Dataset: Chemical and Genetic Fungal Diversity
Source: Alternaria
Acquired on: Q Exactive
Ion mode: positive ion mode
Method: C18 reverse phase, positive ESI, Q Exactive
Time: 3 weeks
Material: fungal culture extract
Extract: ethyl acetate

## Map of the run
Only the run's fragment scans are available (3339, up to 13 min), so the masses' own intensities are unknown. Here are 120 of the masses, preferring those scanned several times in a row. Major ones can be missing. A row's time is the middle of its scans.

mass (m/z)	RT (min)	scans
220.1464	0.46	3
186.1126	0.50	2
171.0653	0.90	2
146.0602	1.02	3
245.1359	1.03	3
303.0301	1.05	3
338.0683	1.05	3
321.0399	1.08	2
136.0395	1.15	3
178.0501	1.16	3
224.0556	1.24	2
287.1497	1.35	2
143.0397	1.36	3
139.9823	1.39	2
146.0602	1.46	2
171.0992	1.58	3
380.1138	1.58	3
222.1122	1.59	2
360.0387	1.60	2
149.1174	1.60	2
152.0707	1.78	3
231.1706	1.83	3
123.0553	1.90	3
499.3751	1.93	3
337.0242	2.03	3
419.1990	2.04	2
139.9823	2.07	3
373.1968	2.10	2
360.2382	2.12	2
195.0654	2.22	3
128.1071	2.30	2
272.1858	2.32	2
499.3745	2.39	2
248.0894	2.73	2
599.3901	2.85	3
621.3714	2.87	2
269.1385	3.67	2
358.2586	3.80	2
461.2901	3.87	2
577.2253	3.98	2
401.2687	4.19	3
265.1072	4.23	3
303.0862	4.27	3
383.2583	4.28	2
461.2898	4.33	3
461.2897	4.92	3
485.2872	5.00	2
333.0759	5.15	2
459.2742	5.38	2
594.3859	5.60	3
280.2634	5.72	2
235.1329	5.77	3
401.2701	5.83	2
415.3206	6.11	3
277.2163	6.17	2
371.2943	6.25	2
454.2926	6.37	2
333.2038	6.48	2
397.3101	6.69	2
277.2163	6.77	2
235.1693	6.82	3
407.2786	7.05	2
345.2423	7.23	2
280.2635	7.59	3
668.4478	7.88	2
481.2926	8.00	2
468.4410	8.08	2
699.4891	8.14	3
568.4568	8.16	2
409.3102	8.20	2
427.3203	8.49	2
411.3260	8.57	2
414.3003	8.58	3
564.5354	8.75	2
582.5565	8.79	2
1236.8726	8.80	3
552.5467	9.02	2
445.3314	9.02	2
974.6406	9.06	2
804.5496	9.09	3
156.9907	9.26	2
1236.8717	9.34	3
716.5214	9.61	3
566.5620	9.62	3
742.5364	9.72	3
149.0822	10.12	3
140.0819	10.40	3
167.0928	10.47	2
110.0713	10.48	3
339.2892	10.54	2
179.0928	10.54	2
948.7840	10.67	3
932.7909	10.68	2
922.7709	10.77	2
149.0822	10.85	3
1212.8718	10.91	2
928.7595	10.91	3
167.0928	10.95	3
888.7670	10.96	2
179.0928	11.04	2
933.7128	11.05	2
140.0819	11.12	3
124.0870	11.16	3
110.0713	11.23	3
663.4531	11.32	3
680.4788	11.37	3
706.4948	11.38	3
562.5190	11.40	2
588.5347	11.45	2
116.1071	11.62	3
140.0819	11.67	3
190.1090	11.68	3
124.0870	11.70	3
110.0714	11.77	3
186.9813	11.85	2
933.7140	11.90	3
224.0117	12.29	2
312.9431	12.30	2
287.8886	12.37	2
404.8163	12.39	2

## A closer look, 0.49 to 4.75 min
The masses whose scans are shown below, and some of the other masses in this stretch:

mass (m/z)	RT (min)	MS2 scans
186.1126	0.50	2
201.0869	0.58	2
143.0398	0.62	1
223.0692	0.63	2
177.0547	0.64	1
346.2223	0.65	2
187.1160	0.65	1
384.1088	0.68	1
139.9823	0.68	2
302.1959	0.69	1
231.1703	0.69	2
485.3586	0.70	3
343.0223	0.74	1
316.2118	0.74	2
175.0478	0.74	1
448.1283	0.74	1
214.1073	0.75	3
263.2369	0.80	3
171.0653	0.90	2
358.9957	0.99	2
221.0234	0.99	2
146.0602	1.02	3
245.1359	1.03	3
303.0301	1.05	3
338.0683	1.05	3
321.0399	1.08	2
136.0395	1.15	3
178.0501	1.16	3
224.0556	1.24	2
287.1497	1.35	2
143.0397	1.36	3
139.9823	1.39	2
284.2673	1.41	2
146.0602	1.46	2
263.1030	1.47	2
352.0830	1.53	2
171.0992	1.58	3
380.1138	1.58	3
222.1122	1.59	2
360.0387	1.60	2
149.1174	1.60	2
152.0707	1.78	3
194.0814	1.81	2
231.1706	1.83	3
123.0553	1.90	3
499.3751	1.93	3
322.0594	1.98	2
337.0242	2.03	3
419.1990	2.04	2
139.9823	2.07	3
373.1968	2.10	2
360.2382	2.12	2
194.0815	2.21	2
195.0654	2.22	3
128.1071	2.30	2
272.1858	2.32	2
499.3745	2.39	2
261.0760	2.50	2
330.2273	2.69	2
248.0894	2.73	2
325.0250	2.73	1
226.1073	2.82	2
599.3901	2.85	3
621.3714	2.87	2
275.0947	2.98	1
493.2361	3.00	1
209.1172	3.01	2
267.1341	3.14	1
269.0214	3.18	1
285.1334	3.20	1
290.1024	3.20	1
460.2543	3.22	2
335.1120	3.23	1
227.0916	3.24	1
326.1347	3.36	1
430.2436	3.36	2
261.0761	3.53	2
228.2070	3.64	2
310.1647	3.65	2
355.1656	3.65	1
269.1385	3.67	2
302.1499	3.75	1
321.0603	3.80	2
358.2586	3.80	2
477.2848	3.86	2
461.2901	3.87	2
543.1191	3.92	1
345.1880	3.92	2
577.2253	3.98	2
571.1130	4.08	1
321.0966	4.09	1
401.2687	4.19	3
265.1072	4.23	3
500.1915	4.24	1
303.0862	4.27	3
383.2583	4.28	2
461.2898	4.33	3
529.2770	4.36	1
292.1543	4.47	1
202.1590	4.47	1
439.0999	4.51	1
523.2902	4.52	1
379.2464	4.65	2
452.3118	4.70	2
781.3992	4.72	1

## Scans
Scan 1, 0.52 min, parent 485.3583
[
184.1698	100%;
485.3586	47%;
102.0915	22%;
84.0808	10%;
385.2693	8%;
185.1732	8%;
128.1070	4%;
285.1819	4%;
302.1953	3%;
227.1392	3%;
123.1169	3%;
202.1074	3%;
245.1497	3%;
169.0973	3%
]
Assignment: Best ion formula, uncertain: C26H49N2O6+.
Candidates for C26H48N2O6 [M+H]+, with the chance of each: 0.16 CC1(C)CC(O)CC(C)(C)N1CCOC(=O)CCC(=O)OCCN1C(C)(C)CC(O)CC1(C)C (in silico) | 0.84 something else
Fragment ions: 485.3586: C26H49N2O6+ (precursor) | 385.2693: C20H37N2O5+ | 184.1698: C11H22NO+ | 128.1070: C7H14NO+ | 102.0915: C5H12NO+ | 84.0808: C5H10N+

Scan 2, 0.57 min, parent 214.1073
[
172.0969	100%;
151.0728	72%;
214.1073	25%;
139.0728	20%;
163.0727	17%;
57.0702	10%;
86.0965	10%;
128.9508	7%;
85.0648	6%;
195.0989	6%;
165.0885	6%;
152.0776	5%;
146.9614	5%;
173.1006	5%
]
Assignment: C10H16NO4+; most likely C10H15NO4 as [M+H]+. No structure assigned.

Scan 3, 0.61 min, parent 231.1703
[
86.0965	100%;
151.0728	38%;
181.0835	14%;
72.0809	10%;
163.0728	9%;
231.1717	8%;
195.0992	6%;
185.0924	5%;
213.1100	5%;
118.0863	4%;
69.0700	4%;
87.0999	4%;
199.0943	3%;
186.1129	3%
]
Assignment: C11H23N2O3+; most likely C11H22N2O3 as [M+H]+. No structure assigned.
Candidates for C11H22N2O3 [M+H]+, with the chance of each: 0.06 H-Ile-Val-OH, CCC(C)C(N)C(=O)NC(C(=O)O)C(C)C | 0.04 Leucylvaline, CC(C)CC(N)C(=O)NC(C(=O)O)C(C)C | 0.90 something else
Fragment ions: 231.1717: C11H23N2O3+ (precursor) | 118.0863: C5H12NO2+ | 86.0965: C5H12N+ | 72.0809: C4H10N+

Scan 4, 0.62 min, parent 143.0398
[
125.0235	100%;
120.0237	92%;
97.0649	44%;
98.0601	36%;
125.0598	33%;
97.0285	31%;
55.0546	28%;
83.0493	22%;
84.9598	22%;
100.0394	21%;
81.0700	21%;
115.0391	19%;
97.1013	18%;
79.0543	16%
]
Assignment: Low-mass fragments fit 98.0601 C5H8NO+, 97.0649 C6H9O+, 83.0493 C5H7O+, 81.0700 C6H9+, 79.0543 C6H7+.

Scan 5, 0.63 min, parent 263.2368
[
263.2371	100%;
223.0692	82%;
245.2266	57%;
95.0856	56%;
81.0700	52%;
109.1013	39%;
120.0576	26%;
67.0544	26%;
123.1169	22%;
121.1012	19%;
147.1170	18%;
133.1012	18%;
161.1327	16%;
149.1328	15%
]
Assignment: Composition C18H31O+; not identified further.
Fragment ions: 263.2371: C18H31O+ (precursor) | 245.2266: C18H29+ | 161.1327: C12H17+ | 149.1328: C11H17+ | 147.1170: C11H15+ | 133.1012: C10H13+ | 123.1169: C9H15+ | 109.1013: C8H13+ | 95.0856: C7H11+ | 81.0700: C6H9+ | 67.0544: C5H7+

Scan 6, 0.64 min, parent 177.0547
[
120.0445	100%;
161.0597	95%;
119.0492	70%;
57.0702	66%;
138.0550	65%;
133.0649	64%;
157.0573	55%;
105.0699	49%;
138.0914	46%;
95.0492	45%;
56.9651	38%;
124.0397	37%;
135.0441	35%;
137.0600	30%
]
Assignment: Best ion formula, uncertain: C10H9O3+. A better scan would help confirm this. Some main peaks are unassigned, so the spectrum may be mixed.

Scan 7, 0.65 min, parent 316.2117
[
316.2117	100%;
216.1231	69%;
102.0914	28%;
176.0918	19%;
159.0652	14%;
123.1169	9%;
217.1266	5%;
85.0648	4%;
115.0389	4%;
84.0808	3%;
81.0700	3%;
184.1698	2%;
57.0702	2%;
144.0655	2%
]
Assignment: Tentatively COC(=O)CCC(=O)OCCN1C(C)(C)CC(O)CC1(C)C (C16H29NO5, [M+H]+).
Candidates for C16H29NO5 [M+H]+, with the chance of each: 0.65 COC(=O)CCC(=O)OCCN1C(C)(C)CC(O)CC1(C)C | 0.06 C=C(CC(=O)OC)OOCCN1C(C)(C)CC(O)CC1(C)C | 0.03 COC(=O)CCC(=O)OCCN1C(C)(C)CCC(O)C1(C)C | 0.26 something else
Fragment ions: 316.2117: C16H30NO5+ (precursor) | 216.1231: C10H18NO4+ | 176.0918: C7H14NO4+ | 159.0652: C7H11O4+ | 123.1169: C9H15+ | 115.0389: C5H7O3+ | 102.0914: C5H12NO+ | 85.0648: C5H9O+ | 84.0808: C5H10N+ | 81.0700: C6H9+

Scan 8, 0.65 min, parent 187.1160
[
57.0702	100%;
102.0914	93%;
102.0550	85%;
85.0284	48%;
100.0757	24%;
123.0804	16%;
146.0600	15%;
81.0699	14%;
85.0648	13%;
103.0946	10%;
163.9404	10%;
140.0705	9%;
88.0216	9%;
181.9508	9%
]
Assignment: C9H16NO3+; most likely C9H15NO3 as [M+H]+. No structure assigned. The selected precursor is its M+1 isotope peak.

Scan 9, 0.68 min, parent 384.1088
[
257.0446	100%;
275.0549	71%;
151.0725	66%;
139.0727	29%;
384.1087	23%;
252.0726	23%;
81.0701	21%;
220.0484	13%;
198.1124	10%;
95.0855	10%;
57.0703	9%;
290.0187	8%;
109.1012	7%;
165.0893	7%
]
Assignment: Low-mass fragments fit 109.1012 C8H13+, 95.0855 C7H11+, 81.0701 C6H9+, 57.0703 C4H9+.

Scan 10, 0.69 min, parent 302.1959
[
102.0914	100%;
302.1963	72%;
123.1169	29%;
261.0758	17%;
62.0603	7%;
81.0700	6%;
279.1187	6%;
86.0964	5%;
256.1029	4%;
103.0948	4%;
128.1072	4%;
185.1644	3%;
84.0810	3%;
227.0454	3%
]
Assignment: Tentatively CC1(C)CC(OC(=O)CCC(=O)O)CC(C)(C)N1CCO (C15H27NO5, [M+H]+).
Candidates for C15H27NO5 [M+H]+, with the chance of each: 0.62 CC1(C)CC(OC(=O)CCC(=O)O)CC(C)(C)N1CCO | 0.05 CC1(C)CC(O)CC(C)(C)N1CCOC(=O)CCC(=O)O | 0.04 CCON1C(C)(C)CC(OC(=O)CCC(=O)O)CC1(C)C | 0.03 CC(O)N1C(C)(C)CC(OC(=O)CCC(=O)O)CC1(C)C | 0.26 something else
Fragment ions: 302.1963: C15H28NO5+ (precursor) | 123.1169: C9H15+ | 102.0914: C5H12NO+ | 86.0964: C5H12N+ | 81.0700: C6H9+ | 62.0603: C2H8NO+

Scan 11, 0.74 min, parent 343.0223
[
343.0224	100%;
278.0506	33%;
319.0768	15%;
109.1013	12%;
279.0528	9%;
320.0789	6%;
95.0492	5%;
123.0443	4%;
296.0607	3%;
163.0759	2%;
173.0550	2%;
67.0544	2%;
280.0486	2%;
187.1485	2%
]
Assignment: Best ion formula, uncertain: C12H14Cl2N2NaO4+. This ion alone may not settle the call.

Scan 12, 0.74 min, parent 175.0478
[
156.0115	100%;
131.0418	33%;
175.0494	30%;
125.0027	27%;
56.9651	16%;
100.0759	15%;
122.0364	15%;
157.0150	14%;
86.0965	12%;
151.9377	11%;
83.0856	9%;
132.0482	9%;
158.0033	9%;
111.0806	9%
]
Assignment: No confident match or formula.

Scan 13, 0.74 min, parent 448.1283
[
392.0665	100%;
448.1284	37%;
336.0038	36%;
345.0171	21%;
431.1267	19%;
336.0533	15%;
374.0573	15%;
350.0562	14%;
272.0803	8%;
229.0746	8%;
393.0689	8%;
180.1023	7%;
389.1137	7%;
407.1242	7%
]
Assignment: Likely metal adduct ion.

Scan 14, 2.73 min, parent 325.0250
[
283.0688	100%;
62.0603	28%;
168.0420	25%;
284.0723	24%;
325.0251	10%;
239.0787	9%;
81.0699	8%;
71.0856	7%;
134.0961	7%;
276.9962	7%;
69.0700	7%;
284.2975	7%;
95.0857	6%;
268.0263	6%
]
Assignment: Low-mass fragments fit 95.0857 C7H11+, 81.0699 C6H9+, 71.0856 C5H11+, 69.0700 C5H9+, 62.0603 C2H8NO+.

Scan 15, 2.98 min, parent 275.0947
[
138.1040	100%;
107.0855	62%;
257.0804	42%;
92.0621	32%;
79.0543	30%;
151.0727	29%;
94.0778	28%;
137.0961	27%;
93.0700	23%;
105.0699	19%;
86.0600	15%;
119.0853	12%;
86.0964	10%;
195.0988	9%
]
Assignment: Low-mass fragments fit 137.0961 C9H13O+, 119.0853 C9H11+, 107.0855 C8H11+, 105.0699 C8H9+, 93.0700 C7H9+, 79.0543 C6H7+.

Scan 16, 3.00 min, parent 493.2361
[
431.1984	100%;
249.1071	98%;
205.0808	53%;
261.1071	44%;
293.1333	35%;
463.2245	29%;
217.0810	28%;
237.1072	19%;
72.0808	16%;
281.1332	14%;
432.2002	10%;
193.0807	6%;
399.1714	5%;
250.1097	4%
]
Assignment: Precursor loses CH2O to 463.2245. Low-mass fragments fit 72.0808 C4H10N+.

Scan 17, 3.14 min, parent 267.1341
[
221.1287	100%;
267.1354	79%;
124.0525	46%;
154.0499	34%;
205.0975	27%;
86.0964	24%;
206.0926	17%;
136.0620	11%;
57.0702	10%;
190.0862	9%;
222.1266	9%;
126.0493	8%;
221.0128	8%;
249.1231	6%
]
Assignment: C13H19N2O4+; most likely C13H18N2O4 as [M+H]+. No structure assigned.
Fragment ions: 267.1354: C13H19N2O4+ (precursor) | 249.1231: C13H17N2O3+ | 221.1287: C12H17N2O2+ | 205.0975: C11H13N2O2+ | 190.0862: C11H12NO2+ | 154.0499: C7H8NO3+ | 124.0525: C7H8O2+• | 86.0964: C5H12N+ | 57.0702: C4H9+

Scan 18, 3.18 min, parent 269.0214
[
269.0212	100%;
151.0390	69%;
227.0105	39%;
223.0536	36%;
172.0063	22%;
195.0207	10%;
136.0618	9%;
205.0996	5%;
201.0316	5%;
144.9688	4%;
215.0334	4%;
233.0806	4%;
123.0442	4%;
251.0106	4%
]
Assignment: C12H10ClO5+; most likely C12H9ClO5 as [M+H]+. No structure assigned.
Fragment ions: 269.0212: C12H10ClO5+ (precursor) | 251.0106: C12H8ClO4+ | 227.0105: C10H8ClO4+ | 215.0334: C12H7O4+ | 195.0207: C10H8ClO2+ | 151.0390: C8H7O3+ | 144.9688: C5H2ClO3+ | 123.0442: C7H7O2+

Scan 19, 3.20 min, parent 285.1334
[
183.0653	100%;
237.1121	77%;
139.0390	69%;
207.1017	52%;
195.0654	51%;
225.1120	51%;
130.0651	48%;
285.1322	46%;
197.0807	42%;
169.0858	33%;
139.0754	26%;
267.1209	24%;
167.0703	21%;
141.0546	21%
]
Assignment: C14H21O6+; most likely C14H20O6 as [M+H]+. No structure assigned.
Fragment ions: 285.1322: C14H21O6+ (precursor) | 237.1121: C13H17O4+ | 225.1120: C12H17O4+ | 207.1017: C12H15O3+ | 197.0807: C10H13O4+ | 195.0654: C10H11O4+ | 183.0653: C9H11O4+ | 169.0858: C9H13O3+ | 167.0703: C9H11O3+ | 141.0546: C7H9O3+ | 139.0754: C8H11O2+ | 139.0390: C7H7O3+

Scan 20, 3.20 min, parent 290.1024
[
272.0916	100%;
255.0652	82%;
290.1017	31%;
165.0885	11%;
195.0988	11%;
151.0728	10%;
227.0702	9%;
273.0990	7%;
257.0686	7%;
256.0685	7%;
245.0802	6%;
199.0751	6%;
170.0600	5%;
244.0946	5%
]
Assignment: Composition C15H16NO5+; not identified further.
Fragment ions: 290.1017: C15H16NO5+ (precursor) | 272.0916: C15H14NO4+ | 255.0652: C15H11O4+ | 245.0802: C14H13O4+ | 227.0702: C14H11O3+ | 199.0751: C13H11O2+ | 170.0600: C11H8NO+

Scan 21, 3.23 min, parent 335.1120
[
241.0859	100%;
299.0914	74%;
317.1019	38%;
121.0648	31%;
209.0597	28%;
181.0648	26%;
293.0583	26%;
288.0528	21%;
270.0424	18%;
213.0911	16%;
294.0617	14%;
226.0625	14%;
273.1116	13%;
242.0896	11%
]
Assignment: C17H19O7+; most likely C17H18O7 as [M+H]+. No structure assigned.
Fragment ions: 317.1019: C17H17O6+ | 299.0914: C17H15O5+ | 273.1116: C16H17O4+ | 241.0859: C15H13O3+ | 226.0625: C14H10O3+• | 213.0911: C14H13O2+ | 209.0597: C14H9O2+ | 181.0648: C13H9O+ | 121.0648: C8H9O+

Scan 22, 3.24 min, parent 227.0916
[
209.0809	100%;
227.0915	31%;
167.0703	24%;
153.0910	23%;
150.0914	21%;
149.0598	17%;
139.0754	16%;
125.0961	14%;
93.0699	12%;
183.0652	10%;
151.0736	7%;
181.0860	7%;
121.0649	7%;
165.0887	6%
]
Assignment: C11H15O5+; most likely C11H14O5 as [M+H]+. No structure assigned. Likely class: Pyrans.
Fragment ions: 227.0915: C11H15O5+ (precursor) | 209.0809: C11H13O4+ | 183.0652: C9H11O4+ | 181.0860: C10H13O3+ | 167.0703: C9H11O3+ | 153.0910: C9H13O2+ | 149.0598: C9H9O2+ | 139.0754: C8H11O2+ | 125.0961: C8H13O+ | 121.0649: C8H9O+ | 93.0699: C7H9+

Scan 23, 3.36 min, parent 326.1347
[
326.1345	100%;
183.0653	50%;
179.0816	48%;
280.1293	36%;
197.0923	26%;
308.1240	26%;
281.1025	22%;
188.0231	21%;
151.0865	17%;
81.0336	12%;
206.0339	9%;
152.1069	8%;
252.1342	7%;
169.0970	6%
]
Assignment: C14H20N3O6+; most likely C14H19N3O6 as [M+H]+. No structure assigned.
Fragment ions: 326.1345: C14H20N3O6+ (precursor) | 308.1240: C14H18N3O5+ | 280.1293: C13H18N3O4+ | 252.1342: C12H18N3O3+ | 197.0923: C9H13N2O3+ | 183.0653: C9H11O4+ | 179.0816: C9H11N2O2+ | 169.0970: C8H13N2O2+ | 152.1069: C9H14NO+ | 151.0865: C8H11N2O+ | 81.0336: C5H5O+

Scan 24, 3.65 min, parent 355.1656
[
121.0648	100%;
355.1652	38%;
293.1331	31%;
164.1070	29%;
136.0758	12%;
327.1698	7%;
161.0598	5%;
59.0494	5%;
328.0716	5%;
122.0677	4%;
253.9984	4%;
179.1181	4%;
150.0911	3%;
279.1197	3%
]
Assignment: C20H23N2O4+; most likely C20H22N2O4 as [M+H]+. No structure assigned. Likely class: Carboxylic acids and derivatives. A better scan would help confirm this.
Candidates for C20H22N2O4 [M+H]+, with the chance of each: 0.20 COc1ccc(CC2C(=O)NC(Cc3ccc(O)cc3)C(=O)N2C)cc1 (in silico) | 0.80 something else
Fragment ions: 355.1652: C20H23N2O4+ (precursor) | 327.1698: C19H23N2O3+ | 164.1070: C10H14NO+ | 161.0598: C10H9O2+ | 136.0758: C8H10NO+ | 121.0648: C8H9O+ | 59.0494: C3H7O+

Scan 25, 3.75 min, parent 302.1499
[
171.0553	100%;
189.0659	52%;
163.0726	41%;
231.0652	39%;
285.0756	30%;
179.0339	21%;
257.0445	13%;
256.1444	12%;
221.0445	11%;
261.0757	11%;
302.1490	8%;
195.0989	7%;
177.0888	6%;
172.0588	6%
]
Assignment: Composition C16H20N3O3+; not identified further. A better scan would help confirm this.

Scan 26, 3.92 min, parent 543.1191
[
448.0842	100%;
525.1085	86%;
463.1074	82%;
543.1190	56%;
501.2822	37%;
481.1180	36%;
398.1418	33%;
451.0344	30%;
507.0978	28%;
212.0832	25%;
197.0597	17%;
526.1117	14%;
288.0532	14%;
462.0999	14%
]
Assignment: Precursor loses H2O to 525.1085, 2 H2O to 507.0978.

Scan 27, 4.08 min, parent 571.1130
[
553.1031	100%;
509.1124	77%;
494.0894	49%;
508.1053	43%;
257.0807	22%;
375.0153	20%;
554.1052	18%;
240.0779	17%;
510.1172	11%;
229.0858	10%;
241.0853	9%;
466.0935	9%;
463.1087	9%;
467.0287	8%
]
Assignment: C23H17F2N8O8+ fits the precursor's mass; [M+H]+ of C23H16F2N8O8. Structure not assigned.
Fragment ions: 553.1031: C23H15F2N8O7+ | 509.1124: C22H15F2N8O5+ | 508.1053: C22H14F2N8O5+• | 463.1087: C21H13F2N8O3+ | 240.0779: C10H11FN3O3+

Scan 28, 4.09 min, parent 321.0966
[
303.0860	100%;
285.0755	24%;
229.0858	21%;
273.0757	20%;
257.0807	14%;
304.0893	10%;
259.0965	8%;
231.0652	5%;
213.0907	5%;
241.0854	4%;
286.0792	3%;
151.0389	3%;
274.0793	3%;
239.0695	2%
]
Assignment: Tentative: barceloneic acid A (C16H16O7, [M+H]+), COc1cc(O)c(Oc2cc(C)cc(O)c2C(=O)O)c(CO)c1, or a close isomer. Compound class: Benzenoids / Benzene and substituted derivatives.
Fragment ions: 303.0860: C16H15O6+ | 285.0755: C16H13O5+ | 273.0757: C15H13O5+ | 259.0965: C15H15O4+ | 257.0807: C15H13O4+ | 241.0854: C15H13O3+ | 239.0695: C15H11O3+ | 231.0652: C13H11O4+ | 229.0858: C14H13O3+ | 213.0907: C14H13O2+

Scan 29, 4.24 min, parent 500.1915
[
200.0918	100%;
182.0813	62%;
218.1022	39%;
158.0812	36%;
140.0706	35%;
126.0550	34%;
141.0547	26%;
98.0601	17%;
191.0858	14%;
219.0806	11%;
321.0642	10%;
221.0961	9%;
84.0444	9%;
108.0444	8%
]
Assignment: [M+H]+ of C26H29NO9; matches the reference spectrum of COCC1OC(OC2OC(=O)C(C(O)c3ccccc3)=C2c2ccccc2)C(NC(C)=O)C(O)C1O. Class: Organic oxygen compounds > Organooxygen compounds.
Fragment ions: 221.0961: C16H13O+ | 219.0806: C16H11O+ | 218.1022: C9H16NO5+ from *C1OC(COC)C(O)C(O)C1NC(C)=O | 200.0918: C9H14NO4+ | 191.0858: C15H11+ | 182.0813: C9H12NO3+ | 158.0812: C7H12NO3+ | 141.0547: C7H9O3+ | 140.0706: C7H10NO2+ | 126.0550: C6H8NO2+ | 108.0444: C6H6NO+ | 98.0601: C5H8NO+ | 84.0444: C4H6NO+

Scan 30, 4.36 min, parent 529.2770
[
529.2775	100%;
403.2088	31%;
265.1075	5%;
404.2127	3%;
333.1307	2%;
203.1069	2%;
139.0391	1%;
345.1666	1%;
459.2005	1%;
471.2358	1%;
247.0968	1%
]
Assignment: C28H42NaO8+; most likely C28H42O8 as [M+Na]+. No structure assigned.
Fragment ions: 529.2775: C28H42NaO8+ (precursor) | 459.2005: C23H32NaO8+ | 403.2088: C21H32NaO6+ | 345.1666: C18H26NaO5+ | 333.1307: C16H22NaO6+ | 265.1075: C14H17O5+ | 203.1069: C13H15O2+ | 139.0391: C7H7O3+

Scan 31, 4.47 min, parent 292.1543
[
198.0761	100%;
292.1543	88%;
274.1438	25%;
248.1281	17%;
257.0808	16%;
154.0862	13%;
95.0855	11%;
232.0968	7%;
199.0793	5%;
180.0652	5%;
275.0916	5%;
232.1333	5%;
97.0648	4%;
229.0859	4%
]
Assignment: C16H22NO4+; most likely C16H21NO4 as [M+H]+. No structure assigned.
Fragment ions: 292.1543: C16H22NO4+ (precursor) | 274.1438: C16H20NO3+ | 248.1281: C14H18NO3+ | 232.1333: C14H18NO2+ | 232.0968: C13H14NO3+ | 198.0761: C9H12NO4+ | 180.0652: C9H10NO3+ | 154.0862: C8H12NO2+ | 97.0648: C6H9O+ | 95.0855: C7H11+

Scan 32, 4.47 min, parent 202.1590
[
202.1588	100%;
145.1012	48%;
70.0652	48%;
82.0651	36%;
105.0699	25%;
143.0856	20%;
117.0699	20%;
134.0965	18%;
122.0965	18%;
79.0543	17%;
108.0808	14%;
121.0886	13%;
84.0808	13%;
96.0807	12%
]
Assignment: Composition C14H20N+; not identified further.
Fragment ions: 202.1588: C14H20N+ (precursor) | 145.1012: C11H13+ | 143.0856: C11H11+ | 134.0965: C9H12N+ | 122.0965: C8H12N+ | 117.0699: C9H9+ | 108.0808: C7H10N+ | 105.0699: C8H9+ | 96.0807: C6H10N+ | 84.0808: C5H10N+ | 82.0651: C5H8N+ | 79.0543: C6H7+ | 70.0652: C4H8N+

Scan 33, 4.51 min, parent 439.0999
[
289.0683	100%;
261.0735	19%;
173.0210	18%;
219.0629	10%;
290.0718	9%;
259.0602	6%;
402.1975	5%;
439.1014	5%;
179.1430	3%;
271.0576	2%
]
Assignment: C21H20NaO9+; most likely C21H20O9 as [M+Na]+. No structure assigned.
Candidates for C21H20O9 [M+Na]+, with the chance of each: 0.08 Pinophilin G, Cc1cc(O)cc(O)c1C(=O)OC1C2COC(C=CC(=O)O)=CC2=CC(=O)C1(C)O | 0.06 Purpurquinone A, CC=CC1=CC2=CC(=O)C(C)(OC(=O)c3c(C)cc(O)cc3O)C(=O)C2(O)C(O)O1 | 0.86 something else
Fragment ions: 439.1014: C21H20NaO9+ (precursor) | 289.0683: C13H14NaO6+ | 261.0735: C12H14NaO5+ | 259.0602: C14H11O5+ | 219.0629: C10H12NaO4+ | 173.0210: C8H6NaO3+

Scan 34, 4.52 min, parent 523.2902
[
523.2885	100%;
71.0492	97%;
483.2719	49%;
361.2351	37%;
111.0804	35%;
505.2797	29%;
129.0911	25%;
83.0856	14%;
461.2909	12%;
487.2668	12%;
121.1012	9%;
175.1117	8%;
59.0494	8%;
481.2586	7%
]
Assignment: Composition C28H43O9+; not identified further.
Fragment ions: 523.2885: C28H43O9+ (precursor) | 505.2797: C28H41O8+ | 461.2909: C27H41O6+ | 175.1117: C12H15O+ | 129.0911: C7H13O2+ | 111.0804: C7H11O+ | 83.0856: C6H11+ | 71.0492: C4H7O+ | 59.0494: C3H7O+

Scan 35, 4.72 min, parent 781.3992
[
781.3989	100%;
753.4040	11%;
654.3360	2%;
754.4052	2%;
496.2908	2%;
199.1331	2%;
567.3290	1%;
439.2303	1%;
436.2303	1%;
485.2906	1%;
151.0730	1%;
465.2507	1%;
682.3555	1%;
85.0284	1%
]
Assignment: Precursor loses CO to 753.4040. Low-mass fragments fit 85.0284 C4H5O2+.

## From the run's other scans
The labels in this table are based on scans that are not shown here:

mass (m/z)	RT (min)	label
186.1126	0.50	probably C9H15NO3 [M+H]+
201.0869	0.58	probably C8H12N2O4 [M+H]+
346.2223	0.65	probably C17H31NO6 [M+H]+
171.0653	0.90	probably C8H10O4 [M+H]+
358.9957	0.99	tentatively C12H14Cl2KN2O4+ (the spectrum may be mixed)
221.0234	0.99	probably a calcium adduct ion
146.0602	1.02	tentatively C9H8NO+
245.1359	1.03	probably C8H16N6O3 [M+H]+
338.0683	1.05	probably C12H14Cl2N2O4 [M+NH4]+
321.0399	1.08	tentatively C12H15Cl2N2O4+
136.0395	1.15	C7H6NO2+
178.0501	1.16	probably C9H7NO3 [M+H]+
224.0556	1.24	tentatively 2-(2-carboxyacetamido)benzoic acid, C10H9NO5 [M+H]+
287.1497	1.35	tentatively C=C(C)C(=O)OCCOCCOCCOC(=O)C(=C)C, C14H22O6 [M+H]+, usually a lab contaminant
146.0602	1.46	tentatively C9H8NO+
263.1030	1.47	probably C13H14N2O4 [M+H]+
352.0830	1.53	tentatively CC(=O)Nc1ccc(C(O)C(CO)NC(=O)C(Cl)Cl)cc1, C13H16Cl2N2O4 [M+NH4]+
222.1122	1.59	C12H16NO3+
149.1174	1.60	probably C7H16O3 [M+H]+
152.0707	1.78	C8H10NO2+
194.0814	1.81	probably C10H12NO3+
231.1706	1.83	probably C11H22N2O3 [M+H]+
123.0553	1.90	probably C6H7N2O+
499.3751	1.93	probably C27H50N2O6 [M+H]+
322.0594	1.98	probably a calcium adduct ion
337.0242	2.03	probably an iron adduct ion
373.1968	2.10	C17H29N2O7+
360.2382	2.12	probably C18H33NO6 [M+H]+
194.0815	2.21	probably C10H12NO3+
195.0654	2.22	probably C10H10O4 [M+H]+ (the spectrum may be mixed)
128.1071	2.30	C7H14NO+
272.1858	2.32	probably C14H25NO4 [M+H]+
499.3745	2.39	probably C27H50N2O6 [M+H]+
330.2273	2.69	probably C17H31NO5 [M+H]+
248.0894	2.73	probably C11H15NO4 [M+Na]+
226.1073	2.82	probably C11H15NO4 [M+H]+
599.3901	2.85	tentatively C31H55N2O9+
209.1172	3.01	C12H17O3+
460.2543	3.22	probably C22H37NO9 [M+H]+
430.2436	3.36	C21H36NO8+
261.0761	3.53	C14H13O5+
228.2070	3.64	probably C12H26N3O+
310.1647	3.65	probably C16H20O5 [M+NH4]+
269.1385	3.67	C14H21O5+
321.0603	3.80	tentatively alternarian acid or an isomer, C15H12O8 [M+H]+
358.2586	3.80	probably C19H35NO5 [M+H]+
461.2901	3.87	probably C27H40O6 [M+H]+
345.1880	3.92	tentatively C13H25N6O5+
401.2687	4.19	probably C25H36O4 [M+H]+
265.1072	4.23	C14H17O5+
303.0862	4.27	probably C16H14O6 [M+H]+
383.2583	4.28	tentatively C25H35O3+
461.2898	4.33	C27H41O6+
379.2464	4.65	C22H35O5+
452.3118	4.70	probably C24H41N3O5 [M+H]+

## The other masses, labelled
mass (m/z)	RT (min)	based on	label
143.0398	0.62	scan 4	no label
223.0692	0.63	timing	probably [M+Na]+ of the molecule that gives 201.0869 (C8H12N2O4)
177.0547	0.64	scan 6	tentatively C10H9O3+ (the spectrum may be mixed)
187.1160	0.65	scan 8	perhaps an isotope peak of C9H16NO3+
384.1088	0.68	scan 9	no label
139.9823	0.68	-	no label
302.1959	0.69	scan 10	tentatively CC1(C)CC(OC(=O)CCC(=O)O)CC(C)(C)N1CCO, C15H27NO5 [M+H]+, usually a lab contaminant
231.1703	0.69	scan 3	probably C11H22N2O3 [M+H]+
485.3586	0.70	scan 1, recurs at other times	tentatively C26H49N2O6+ (perhaps background, or a peak's tail)
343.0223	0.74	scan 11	tentatively C12H14Cl2N2NaO4+
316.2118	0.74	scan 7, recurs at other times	tentatively COC(=O)CCC(=O)OCCN1C(C)(C)CC(O)CC1(C)C, C16H29NO5 [M+H]+, usually a lab contaminant (perhaps background, or a peak's tail)
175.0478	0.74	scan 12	no label
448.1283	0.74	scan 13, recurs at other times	probably a metal adduct ion (perhaps background, or a peak's tail)
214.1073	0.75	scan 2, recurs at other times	probably C10H15NO4 [M+H]+ (perhaps background, or a peak's tail)
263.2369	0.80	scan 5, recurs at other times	C18H31O+ (perhaps background, or a peak's tail)
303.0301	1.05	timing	probably [M+H-H2O]+ of the molecule that gives 338.0683 (C12H14Cl2N2O4)
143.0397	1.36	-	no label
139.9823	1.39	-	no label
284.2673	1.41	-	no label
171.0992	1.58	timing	probably [M+Na]+ of the molecule that gives 149.1174 (C7H16O3)
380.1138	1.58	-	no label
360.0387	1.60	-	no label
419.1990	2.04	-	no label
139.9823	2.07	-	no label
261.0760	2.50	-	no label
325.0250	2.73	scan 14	no label
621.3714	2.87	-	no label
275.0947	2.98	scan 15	no label
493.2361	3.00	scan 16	no label
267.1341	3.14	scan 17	probably C13H18N2O4 [M+H]+
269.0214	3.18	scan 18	probably C12H9ClO5 [M+H]+
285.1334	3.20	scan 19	probably C14H20O6 [M+H]+
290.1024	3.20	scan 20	C15H16NO5+
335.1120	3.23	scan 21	probably C17H18O7 [M+H]+
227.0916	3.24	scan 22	probably C11H14O5 [M+H]+
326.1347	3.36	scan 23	probably C14H19N3O6 [M+H]+
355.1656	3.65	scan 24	probably C20H22N2O4 [M+H]+
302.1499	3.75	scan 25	probably C16H20N3O3+
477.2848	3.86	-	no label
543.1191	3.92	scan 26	no label
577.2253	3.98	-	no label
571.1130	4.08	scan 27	probably C23H16F2N8O8 [M+H]+
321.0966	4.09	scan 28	tentatively barceloneic acid A or an isomer, C16H16O7 [M+H]+
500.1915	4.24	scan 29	putatively COCC1OC(OC2OC(=O)C(C(O)c3ccccc3)=C2c2ccccc2)C(NC(C)=O)C(O)C1O, C26H29NO9 [M+H]+
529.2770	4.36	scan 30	probably C28H42O8 [M+Na]+
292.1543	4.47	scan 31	probably C16H21NO4 [M+H]+
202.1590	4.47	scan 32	C14H20N+
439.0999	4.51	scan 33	probably C21H20O9 [M+Na]+
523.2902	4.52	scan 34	C28H43O9+
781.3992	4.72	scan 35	no label

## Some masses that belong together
- At 0.58 min, 2 masses probably come from one molecule, C8H12N2O4: 201.0869 [M+H]+ and 223.0692 [M+Na]+.
- At 1.05 min, 2 masses probably come from one molecule, C12H14Cl2N2O4: 338.0683 [M+NH4]+ and 303.0301 [M+H-H2O]+.
- At 1.60 min, 2 masses probably come from one molecule, C7H16O3: 149.1174 [M+H]+ and 171.0992 [M+Na]+.